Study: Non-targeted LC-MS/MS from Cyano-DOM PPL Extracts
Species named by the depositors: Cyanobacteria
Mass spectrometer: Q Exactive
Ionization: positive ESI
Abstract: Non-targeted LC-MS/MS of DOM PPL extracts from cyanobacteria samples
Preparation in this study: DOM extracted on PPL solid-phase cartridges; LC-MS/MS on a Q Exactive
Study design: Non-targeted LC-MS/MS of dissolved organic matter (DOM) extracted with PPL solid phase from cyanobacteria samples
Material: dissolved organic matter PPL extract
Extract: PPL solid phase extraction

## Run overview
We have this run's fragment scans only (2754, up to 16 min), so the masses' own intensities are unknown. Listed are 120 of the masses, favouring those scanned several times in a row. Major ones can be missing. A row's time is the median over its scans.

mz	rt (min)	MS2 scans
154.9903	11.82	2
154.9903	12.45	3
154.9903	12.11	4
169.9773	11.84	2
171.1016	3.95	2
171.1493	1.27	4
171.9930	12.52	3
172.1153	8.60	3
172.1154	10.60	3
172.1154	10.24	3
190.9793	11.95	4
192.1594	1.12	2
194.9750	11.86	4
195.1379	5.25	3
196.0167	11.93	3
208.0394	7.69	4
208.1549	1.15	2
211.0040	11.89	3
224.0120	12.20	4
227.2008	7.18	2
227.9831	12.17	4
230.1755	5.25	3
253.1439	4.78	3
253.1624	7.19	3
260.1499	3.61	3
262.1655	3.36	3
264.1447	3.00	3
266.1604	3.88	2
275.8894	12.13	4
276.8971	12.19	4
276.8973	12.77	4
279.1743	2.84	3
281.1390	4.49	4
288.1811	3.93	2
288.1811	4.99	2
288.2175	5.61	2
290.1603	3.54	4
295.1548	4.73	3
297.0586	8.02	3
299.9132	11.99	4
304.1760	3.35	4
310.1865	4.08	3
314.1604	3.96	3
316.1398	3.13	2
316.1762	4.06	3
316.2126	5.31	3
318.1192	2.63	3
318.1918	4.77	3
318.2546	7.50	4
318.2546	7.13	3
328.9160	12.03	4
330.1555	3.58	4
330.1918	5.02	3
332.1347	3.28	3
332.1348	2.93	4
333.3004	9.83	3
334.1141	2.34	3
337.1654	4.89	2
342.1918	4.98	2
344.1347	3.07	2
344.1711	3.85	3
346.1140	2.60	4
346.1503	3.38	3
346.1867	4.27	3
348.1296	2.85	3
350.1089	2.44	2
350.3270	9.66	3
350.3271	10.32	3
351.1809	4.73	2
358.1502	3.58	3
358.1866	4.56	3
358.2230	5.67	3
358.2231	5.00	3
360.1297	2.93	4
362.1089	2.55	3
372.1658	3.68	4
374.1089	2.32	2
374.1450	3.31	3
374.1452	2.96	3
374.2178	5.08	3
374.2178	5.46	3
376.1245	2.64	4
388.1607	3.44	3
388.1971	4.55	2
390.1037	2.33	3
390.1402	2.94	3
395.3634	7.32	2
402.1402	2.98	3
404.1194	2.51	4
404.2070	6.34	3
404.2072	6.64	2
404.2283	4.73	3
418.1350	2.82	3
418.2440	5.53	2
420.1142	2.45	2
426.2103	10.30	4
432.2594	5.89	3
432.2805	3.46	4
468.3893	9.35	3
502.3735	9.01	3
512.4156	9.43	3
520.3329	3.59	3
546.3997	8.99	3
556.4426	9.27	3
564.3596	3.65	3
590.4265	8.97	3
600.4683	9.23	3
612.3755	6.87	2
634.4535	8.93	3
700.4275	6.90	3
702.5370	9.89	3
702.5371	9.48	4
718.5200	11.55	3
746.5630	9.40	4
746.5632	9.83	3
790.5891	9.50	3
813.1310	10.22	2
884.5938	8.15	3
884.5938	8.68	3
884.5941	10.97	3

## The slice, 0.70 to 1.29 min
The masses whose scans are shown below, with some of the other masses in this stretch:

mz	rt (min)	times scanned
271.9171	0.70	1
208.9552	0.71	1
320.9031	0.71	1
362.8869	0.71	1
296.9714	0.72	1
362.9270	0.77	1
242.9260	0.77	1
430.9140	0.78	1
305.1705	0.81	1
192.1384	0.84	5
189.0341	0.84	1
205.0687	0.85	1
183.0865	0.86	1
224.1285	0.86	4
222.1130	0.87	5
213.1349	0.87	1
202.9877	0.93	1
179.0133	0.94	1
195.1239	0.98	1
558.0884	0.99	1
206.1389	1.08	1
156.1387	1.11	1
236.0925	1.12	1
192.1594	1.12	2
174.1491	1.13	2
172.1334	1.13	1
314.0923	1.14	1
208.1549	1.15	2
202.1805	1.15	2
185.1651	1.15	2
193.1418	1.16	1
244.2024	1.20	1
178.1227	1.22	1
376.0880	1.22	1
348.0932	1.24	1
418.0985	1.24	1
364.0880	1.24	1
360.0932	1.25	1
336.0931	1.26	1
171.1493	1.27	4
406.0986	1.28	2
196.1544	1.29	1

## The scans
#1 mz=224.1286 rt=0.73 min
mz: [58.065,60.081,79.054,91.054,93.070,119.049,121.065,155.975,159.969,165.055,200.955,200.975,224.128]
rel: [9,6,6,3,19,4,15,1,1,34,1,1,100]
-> The ion is C12H18NO3+. Estimated probability 1.00.
Structure candidates for C12H18NO3 [M]+, most likely first:
10% tyrosine betaine, C[N+](C)(C)C(Cc1ccc(O)cc1)C(=O)O
5% C[N+](C)(C)CC(OC(=O)O)c1ccccc1 (in silico)
85% other
Peak assignments:
58.065: C3H8N+
60.081: C3H10N+
79.054: C6H7+
91.054: C7H7+
93.070: C7H9+
119.049: C8H7O+
121.065: C8H9O+
165.055: C9H9O3+ (C3H9N lost)
224.128: precursor

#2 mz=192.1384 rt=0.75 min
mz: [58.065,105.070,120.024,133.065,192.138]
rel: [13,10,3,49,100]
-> The ion is C12H18NO+. Estimated probability 0.91.
Peak assignments:
58.065: C3H8N+
105.070: C8H9+ (C4H9NO lost)
133.065: C9H9O+ (C3H9N lost)
192.138: precursor

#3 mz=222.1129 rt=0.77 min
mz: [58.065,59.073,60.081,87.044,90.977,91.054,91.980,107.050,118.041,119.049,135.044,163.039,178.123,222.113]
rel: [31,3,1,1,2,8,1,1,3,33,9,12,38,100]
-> The ion is C12H16NO3+. Estimated probability 1.00.
Structure candidates for C12H16NO3 [M]+, most likely first:
9% C[N+](C)(C)CC(=O)c1ccc(C(=O)O)cc1 (in silico)
7% C[N+](C)(C)C(C(=O)O)C(=O)c1ccccc1 (in silico)
84% other
Peak assignments:
58.065: C3H8N+
91.054: C7H7+
119.049: C8H7O+
135.044: C8H7O2+ (C4H9NO lost)
163.039: C9H7O3+ (C3H9N lost)
178.123: C11H16NO+ (CO2 lost)
222.113: precursor

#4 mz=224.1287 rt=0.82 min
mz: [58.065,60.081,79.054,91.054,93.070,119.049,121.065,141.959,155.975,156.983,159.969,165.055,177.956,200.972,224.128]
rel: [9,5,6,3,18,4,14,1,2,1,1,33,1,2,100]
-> The ion is C12H18NO3+. Estimated probability 1.00.
Structure candidates for C12H18NO3 [M]+, most likely first:
10% tyrosine betaine, C[N+](C)(C)C(Cc1ccc(O)cc1)C(=O)O
5% C[N+](C)(C)CC(OC(=O)O)c1ccccc1 (in silico)
85% other
Peak assignments:
58.065: C3H8N+
60.081: C3H10N+
79.054: C6H7+
91.054: C7H7+
93.070: C7H9+
119.049: C8H7O+
121.065: C8H9O+
165.055: C9H9O3+ (C3H9N lost)
224.128: precursor

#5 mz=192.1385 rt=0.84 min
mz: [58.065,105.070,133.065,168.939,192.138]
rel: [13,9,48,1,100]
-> The ion is C12H18NO+. Estimated probability 0.91.
Peak assignments:
58.065: C3H8N+
105.070: C8H9+ (C4H9NO lost)
133.065: C9H9O+ (C3H9N lost)
192.138: precursor

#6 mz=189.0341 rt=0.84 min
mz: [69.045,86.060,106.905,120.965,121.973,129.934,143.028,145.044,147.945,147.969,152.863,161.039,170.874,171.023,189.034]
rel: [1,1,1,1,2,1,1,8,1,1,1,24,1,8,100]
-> Ranked ion formulas (unconfirmed): C6H9N2O3S+, score 0.71. If right, neutral C6H8N2O3S, [M+H]+. Assuming C6H9N2O3S+: peaks explained: 171.023 C6H7N2O2S+, 161.039 C5H9N2O2S+, 145.044 C5H9N2OS+, 143.028 C5H7N2OS+, 86.060 C4H8NO+. Precursor loses H2O to 171.023, CO to 161.039, CO2 to 145.044.

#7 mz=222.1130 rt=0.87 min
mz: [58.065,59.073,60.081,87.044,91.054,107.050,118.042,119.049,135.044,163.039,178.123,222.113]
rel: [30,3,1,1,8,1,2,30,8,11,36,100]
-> The ion is C12H16NO3+. Estimated probability 1.00.
Structure candidates for C12H16NO3 [M]+, most likely first:
9% C[N+](C)(C)CC(=O)c1ccc(C(=O)O)cc1 (in silico)
7% C[N+](C)(C)C(C(=O)O)C(=O)c1ccccc1 (in silico)
84% other
Peak assignments:
58.065: C3H8N+
91.054: C7H7+
119.049: C8H7O+
135.044: C8H7O2+ (C4H9NO lost)
163.039: C9H7O3+ (C3H9N lost)
178.123: C11H16NO+ (CO2 lost)
222.113: precursor

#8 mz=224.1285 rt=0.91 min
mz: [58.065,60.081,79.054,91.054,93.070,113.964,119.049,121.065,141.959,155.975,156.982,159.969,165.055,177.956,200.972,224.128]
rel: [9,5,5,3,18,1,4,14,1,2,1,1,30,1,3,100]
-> The ion is C12H18NO3+. Estimated probability 1.00.
Structure candidates for C12H18NO3 [M]+, most likely first:
10% tyrosine betaine, C[N+](C)(C)C(Cc1ccc(O)cc1)C(=O)O
5% C[N+](C)(C)CC(OC(=O)O)c1ccccc1 (in silico)
85% other
Peak assignments:
58.065: C3H8N+
60.081: C3H10N+
79.054: C6H7+
91.054: C7H7+
93.070: C7H9+
119.049: C8H7O+
121.065: C8H9O+
165.055: C9H9O3+ (C3H9N lost)
224.128: precursor

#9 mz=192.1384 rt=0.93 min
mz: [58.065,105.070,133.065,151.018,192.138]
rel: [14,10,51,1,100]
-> The ion is C12H18NO+. Estimated probability 0.91.
Peak assignments:
58.065: C3H8N+
105.070: C8H9+ (C4H9NO lost)
133.065: C9H9O+ (C3H9N lost)
192.138: precursor

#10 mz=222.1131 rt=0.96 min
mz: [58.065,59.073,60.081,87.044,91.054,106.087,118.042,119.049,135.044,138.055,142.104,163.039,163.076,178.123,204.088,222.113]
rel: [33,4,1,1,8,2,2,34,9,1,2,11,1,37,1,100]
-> The ion is C12H16NO3+. Estimated probability 1.00.
Structure candidates for C12H16NO3 [M]+, most likely first:
9% C[N+](C)(C)CC(=O)c1ccc(C(=O)O)cc1 (in silico)
7% C[N+](C)(C)C(C(=O)O)C(=O)c1ccccc1 (in silico)
84% other
Peak assignments:
58.065: C3H8N+
91.054: C7H7+
106.087: C4H12NO2+
119.049: C8H7O+
135.044: C8H7O2+ (C4H9NO lost)
163.039: C9H7O3+ (C3H9N lost)
178.123: C11H16NO+ (CO2 lost)
222.113: precursor

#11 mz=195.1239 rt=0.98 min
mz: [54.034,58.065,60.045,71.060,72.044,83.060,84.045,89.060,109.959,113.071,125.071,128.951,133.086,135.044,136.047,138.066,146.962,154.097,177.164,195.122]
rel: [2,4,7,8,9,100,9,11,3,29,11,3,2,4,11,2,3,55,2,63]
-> Ranked ion formulas (unconfirmed): C9H15N4O+, score 0.28. Fragments with one fitting formula: 113.071 C5H9N2O+, 89.060 C4H9O2+, 84.045 C4H6NO+, 83.060 C4H7N2+, 72.044 C3H6NO+, 71.060 C3H7N2+, 60.045 C2H6NO+.

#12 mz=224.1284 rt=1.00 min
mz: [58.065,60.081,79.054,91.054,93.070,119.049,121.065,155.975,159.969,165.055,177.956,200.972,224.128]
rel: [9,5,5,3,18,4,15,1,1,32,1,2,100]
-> The ion is C12H18NO3+. Estimated probability 1.00.
Structure candidates for C12H18NO3 [M]+, most likely first:
10% tyrosine betaine, C[N+](C)(C)C(Cc1ccc(O)cc1)C(=O)O
5% C[N+](C)(C)CC(OC(=O)O)c1ccccc1 (in silico)
85% other
Peak assignments:
58.065: C3H8N+
60.081: C3H10N+
79.054: C6H7+
91.054: C7H7+
93.070: C7H9+
119.049: C8H7O+
121.065: C8H9O+
165.055: C9H9O3+ (C3H9N lost)
224.128: precursor

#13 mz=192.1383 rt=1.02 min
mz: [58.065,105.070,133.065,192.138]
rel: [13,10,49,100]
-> The ion is C12H18NO+. Estimated probability 0.91.
Peak assignments:
58.065: C3H8N+
105.070: C8H9+ (C4H9NO lost)
133.065: C9H9O+ (C3H9N lost)
192.138: precursor

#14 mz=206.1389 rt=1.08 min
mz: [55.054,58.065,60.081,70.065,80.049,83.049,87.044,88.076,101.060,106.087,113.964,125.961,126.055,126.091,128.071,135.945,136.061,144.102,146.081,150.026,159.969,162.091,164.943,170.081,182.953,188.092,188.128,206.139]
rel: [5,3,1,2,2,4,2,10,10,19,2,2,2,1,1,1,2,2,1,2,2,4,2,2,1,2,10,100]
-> Likely formula C9H19NO4 ([M+H]+, ion C9H20NO4+). Estimated probability 0.87.
Structure candidates for C9H19NO4 [M+H]+, most likely first:
18% 4-[bis(2-hydroxyethyl)amino]pentanoic acid, CC(CCC(=O)O)N(CCO)CCO
9% 5-[bis(2-hydroxyethyl)amino]pentanoic acid, O=C(O)CCCCN(CCO)CCO
73% other
Peak assignments:
55.054: C4H7+
58.065: C3H8N+
60.081: C3H10N+
70.065: C4H8N+
80.049: C5H6N+
83.049: C5H7O+
87.044: C4H7O2+
88.076: C4H10NO+
101.060: C5H9O2+
106.087: C4H12NO2+
126.055: C6H8NO2+
126.091: C7H12NO+
128.071: C6H10NO2+
136.061: C4H10NO4+ (C5H10 lost)
144.102: C7H14NO2+ (C2H6O2 lost)
146.081: C6H12NO3+ (C3H8O lost)
188.128: C9H18NO3+ (H2O lost)
206.139: precursor

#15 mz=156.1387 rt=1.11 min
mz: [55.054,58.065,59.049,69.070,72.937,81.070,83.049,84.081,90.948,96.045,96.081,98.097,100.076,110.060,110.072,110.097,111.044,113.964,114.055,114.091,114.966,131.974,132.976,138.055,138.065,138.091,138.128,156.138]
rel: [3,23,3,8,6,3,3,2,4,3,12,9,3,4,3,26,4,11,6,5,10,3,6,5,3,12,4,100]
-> The ion is C9H18NO+. Possibly formed in the source. Estimated probability 1.00.
Peak assignments:
55.054: C4H7+
58.065: C3H8N+ (C6H10O lost)
59.049: C3H7O+ (C6H11N lost)
69.070: C5H9+ (C4H9NO lost)
81.070: C6H9+ (C3H9NO lost)
83.049: C5H7O+ (C4H11N lost)
84.081: C5H10N+ (C4H8O lost)
96.081: C6H10N+ (C3H8O lost)
98.097: C6H12N+ (C3H6O lost)
100.076: C5H10NO+ (C4H8 lost)
110.097: C7H12N+ (C2H6O lost)
114.091: C6H12NO+ (C3H6 lost)
138.128: C9H16N+ (H2O lost)
156.138: precursor

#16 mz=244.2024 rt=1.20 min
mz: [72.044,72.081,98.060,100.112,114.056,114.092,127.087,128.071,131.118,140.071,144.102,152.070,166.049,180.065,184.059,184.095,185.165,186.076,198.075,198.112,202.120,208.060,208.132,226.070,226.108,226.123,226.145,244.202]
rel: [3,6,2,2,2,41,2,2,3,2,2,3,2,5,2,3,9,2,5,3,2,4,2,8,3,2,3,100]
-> Ranked ion formulas (unconfirmed): C12H26N3O2+, score 0.29. Fragments with one fitting formula: 100.112 C6H14N+, 72.081 C4H10N+, 72.044 C3H6NO+.

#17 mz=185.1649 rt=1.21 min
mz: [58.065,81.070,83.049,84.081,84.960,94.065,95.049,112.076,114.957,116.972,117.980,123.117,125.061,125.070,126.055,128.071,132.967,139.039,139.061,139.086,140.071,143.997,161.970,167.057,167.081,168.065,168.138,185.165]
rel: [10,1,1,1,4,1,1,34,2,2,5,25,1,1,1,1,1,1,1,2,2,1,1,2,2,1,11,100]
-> The ion is C10H21N2O+. Estimated probability 1.00.
Peak assignments:
58.065: C3H8N+
81.070: C6H9+
112.076: C6H10NO+ (C4H11N lost)
123.117: C9H15+ (CH6N2O lost)
168.138: C10H18NO+ (NH3 lost)
185.165: precursor

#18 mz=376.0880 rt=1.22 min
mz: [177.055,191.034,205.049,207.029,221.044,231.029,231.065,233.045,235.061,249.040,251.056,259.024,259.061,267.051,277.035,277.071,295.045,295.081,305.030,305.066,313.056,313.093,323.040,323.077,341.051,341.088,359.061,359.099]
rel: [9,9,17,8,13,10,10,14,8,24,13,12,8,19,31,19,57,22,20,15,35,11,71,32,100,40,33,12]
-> Likely formula C14H14O11 ([M+NH4]+, ion C14H18NO11+). Estimated probability 0.99.
Peak assignments:
177.055: C10H9O3+
191.034: C10H7O4+
205.049: C11H9O4+
207.029: C10H7O5+
221.044: C11H9O5+
231.029: C12H7O5+
231.065: C13H11O4+
233.045: C12H9O5+
235.061: C12H11O5+
249.040: C12H9O6+
251.056: C12H11O6+
259.024: C13H7O6+
267.051: C12H11O7+
277.035: C13H9O7+
295.045: C13H11O8+
305.030: C14H9O8+
313.056: C13H13O9+ (CH5NO2 lost)
323.040: C14H11O9+ (2 H2O + NH3 lost)
341.051: C14H13O10+ (H2O + NH3 lost)
359.061: C14H15O11+ (NH3 lost)

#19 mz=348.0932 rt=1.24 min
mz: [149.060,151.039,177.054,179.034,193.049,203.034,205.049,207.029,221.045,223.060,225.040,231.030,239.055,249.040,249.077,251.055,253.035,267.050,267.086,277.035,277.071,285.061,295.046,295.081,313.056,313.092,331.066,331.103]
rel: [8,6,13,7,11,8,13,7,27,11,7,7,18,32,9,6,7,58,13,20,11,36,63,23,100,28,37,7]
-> Likely formula C13H14O10 ([M+NH4]+, ion C13H18NO10+). Estimated probability 0.99. Class: Carboxylic acids and derivatives.
Peak assignments:
149.060: C9H9O2+
151.039: C8H7O3+
177.054: C10H9O3+
179.034: C9H7O4+
193.049: C10H9O4+
203.034: C11H7O4+
205.049: C11H9O4+
207.029: C10H7O5+
221.045: C11H9O5+
223.060: C11H11O5+
225.040: C10H9O6+
231.030: C12H7O5+
239.055: C11H11O6+
249.040: C12H9O6+
251.055: C12H11O6+
253.035: C11H9O7+
267.050: C12H11O7+
277.035: C13H9O7+
285.061: C12H13O8+ (CH5NO2 lost)
295.046: C13H11O8+ (2 H2O + NH3 lost)
313.056: C13H13O9+ (H2O + NH3 lost)
331.066: C13H15O10+ (NH3 lost)

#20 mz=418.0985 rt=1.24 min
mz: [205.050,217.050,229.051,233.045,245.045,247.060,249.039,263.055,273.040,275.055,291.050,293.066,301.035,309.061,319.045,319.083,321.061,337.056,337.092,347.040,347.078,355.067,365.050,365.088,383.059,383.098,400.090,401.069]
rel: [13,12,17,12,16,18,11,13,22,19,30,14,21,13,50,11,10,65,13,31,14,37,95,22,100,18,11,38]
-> The ion is C16H20NO12+. Estimated probability 0.99.
Peak assignments:
205.050: C11H9O4+
217.050: C12H9O4+
229.051: C13H9O4+
233.045: C12H9O5+
245.045: C13H9O5+
247.060: C13H11O5+
249.039: C12H9O6+
263.055: C13H11O6+
273.040: C14H9O6+
275.055: C14H11O6+
291.050: C14H11O7+
293.066: C14H13O7+
301.035: C15H9O7+
309.061: C14H13O8+
319.045: C15H11O8+
321.061: C15H13O8+
337.056: C15H13O9+
347.040: C16H11O9+
355.067: C15H15O10+ (CH5NO2 lost)
365.050: C16H13O10+ (2 H2O + NH3 lost)
383.059: C16H15O11+ (H2O + NH3 lost)
400.090: C16H18NO11+ (H2O lost)
401.069: C16H17O12+ (NH3 lost)

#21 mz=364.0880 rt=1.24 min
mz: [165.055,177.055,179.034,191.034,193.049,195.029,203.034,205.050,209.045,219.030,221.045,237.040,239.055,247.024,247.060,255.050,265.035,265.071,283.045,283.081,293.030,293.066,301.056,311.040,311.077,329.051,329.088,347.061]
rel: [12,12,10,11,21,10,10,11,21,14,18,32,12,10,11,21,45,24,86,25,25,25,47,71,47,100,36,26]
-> Likely formula C13H14O11 ([M+NH4]+, ion C13H18NO11+). Estimated probability 1.00.
Peak assignments:
165.055: C9H9O3+
177.055: C10H9O3+
179.034: C9H7O4+
191.034: C10H7O4+
193.049: C10H9O4+
195.029: C9H7O5+
203.034: C11H7O4+
205.050: C11H9O4+
209.045: C10H9O5+
219.030: C11H7O5+
221.045: C11H9O5+
237.040: C11H9O6+
239.055: C11H11O6+
247.024: C12H7O6+
255.050: C11H11O7+
265.035: C12H9O7+
283.045: C12H11O8+
293.030: C13H9O8+
301.056: C12H13O9+ (CH5NO2 lost)
311.040: C13H11O9+ (2 H2O + NH3 lost)
329.051: C13H13O10+ (H2O + NH3 lost)
347.061: C13H15O11+ (NH3 lost)

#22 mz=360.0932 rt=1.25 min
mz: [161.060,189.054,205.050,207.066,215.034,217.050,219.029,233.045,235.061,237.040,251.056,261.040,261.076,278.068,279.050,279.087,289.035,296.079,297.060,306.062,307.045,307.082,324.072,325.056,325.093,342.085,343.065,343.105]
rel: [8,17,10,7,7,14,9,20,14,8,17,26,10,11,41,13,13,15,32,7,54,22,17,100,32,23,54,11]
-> Likely formula C14H14O10 ([M+NH4]+, ion C14H18NO10+). Estimated probability 0.85.
Peak assignments:
161.060: C10H9O2+
189.054: C11H9O3+
205.050: C11H9O4+
207.066: C11H11O4+
215.034: C12H7O4+
217.050: C12H9O4+
219.029: C11H7O5+
233.045: C12H9O5+
235.061: C12H11O5+
237.040: C11H9O6+
251.056: C12H11O6+
261.040: C13H9O6+
278.068: C13H12NO6+
279.050: C13H11O7+
289.035: C14H9O7+
296.079: C13H14NO7+ (CH2O2 + H2O lost)
297.060: C13H13O8+ (CH5NO2 lost)
306.062: C14H12NO7+ (3 H2O lost)
307.045: C14H11O8+ (2 H2O + NH3 lost)
324.072: C14H14NO8+ (2 H2O lost)
325.056: C14H13O9+ (H2O + NH3 lost)
343.065: C14H15O10+ (NH3 lost)

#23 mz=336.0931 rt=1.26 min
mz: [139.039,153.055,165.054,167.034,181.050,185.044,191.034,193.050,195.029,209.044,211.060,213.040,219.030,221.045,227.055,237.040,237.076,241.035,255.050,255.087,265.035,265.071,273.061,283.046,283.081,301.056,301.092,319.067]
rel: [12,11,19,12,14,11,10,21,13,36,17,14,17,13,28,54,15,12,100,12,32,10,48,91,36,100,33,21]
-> Formula only (level 4): ion C12H18NO10+; adduct uncertain.
Peak assignments:
139.039: C7H7O3+
153.055: C8H9O3+
165.054: C9H9O3+
167.034: C8H7O4+
181.050: C9H9O4+
185.044: C8H9O5+
191.034: C10H7O4+
193.050: C10H9O4+
195.029: C9H7O5+
209.044: C10H9O5+
211.060: C10H11O5+
213.040: C9H9O6+
219.030: C11H7O5+
221.045: C11H9O5+
227.055: C10H11O6+
237.040: C11H9O6+
241.035: C10H9O7+
255.050: C11H11O7+
265.035: C12H9O7+
273.061: C11H13O8+ (CH5NO2 lost)
283.046: C12H11O8+ (2 H2O + NH3 lost)
301.056: C12H13O9+ (H2O + NH3 lost)
319.067: C12H15O10+ (NH3 lost)

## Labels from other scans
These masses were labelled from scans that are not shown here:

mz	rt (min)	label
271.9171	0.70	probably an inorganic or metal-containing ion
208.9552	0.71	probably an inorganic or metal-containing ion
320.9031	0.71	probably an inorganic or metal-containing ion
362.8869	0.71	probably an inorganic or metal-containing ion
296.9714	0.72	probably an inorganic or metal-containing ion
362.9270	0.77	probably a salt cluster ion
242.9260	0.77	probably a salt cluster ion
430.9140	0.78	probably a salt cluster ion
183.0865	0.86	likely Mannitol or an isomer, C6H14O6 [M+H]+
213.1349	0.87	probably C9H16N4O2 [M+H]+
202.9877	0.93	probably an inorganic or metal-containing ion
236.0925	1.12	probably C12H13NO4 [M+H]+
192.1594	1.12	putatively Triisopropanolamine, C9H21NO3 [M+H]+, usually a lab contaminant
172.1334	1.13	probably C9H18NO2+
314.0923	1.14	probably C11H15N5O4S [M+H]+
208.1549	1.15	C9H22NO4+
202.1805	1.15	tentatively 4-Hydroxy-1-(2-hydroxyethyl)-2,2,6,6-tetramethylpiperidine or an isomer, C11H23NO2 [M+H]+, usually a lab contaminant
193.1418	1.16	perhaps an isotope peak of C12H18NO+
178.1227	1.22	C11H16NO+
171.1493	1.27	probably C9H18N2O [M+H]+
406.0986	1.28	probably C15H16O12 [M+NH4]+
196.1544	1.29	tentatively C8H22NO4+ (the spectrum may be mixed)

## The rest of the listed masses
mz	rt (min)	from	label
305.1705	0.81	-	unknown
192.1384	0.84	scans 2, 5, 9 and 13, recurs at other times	C12H18NO+ (perhaps background, or a peak's tail)
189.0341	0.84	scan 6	unknown
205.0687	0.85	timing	probably [M+Na]+ of the molecule that gives 183.0865 (likely Mannitol or an isomer)
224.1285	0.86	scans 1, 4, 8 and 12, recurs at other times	C12H18NO3+ (perhaps background, or a peak's tail)
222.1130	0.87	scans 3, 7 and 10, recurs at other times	C12H16NO3+ (perhaps background, or a peak's tail)
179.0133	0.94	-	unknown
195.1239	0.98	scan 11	unknown
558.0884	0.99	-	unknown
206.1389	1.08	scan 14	probably C9H19NO4 [M+H]+
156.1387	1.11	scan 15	C9H18NO+
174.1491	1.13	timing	probably [M+H-H2O]+ of the molecule that gives 192.1594 (putatively Triisopropanolamine), usually a lab contaminant
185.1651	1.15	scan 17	C10H21N2O+
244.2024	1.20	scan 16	unknown
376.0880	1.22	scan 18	probably C14H14O11 [M+NH4]+
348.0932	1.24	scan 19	probably C13H14O10 [M+NH4]+
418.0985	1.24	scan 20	C16H20NO12+
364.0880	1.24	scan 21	probably C13H14O11 [M+NH4]+
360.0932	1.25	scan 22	probably C14H14O10 [M+NH4]+
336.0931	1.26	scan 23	C12H18NO10+

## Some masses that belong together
- At 0.86 min, 2 masses probably come from one molecule, likely Mannitol or an isomer (C6H14O6): 183.0865 [M+H]+ and 205.0687 [M+Na]+.
- At 1.12 min, 2 masses probably come from one molecule, putatively Triisopropanolamine (C9H21NO3), usually a lab contaminant: 192.1594 [M+H]+ and 174.1491 [M+H-H2O]+.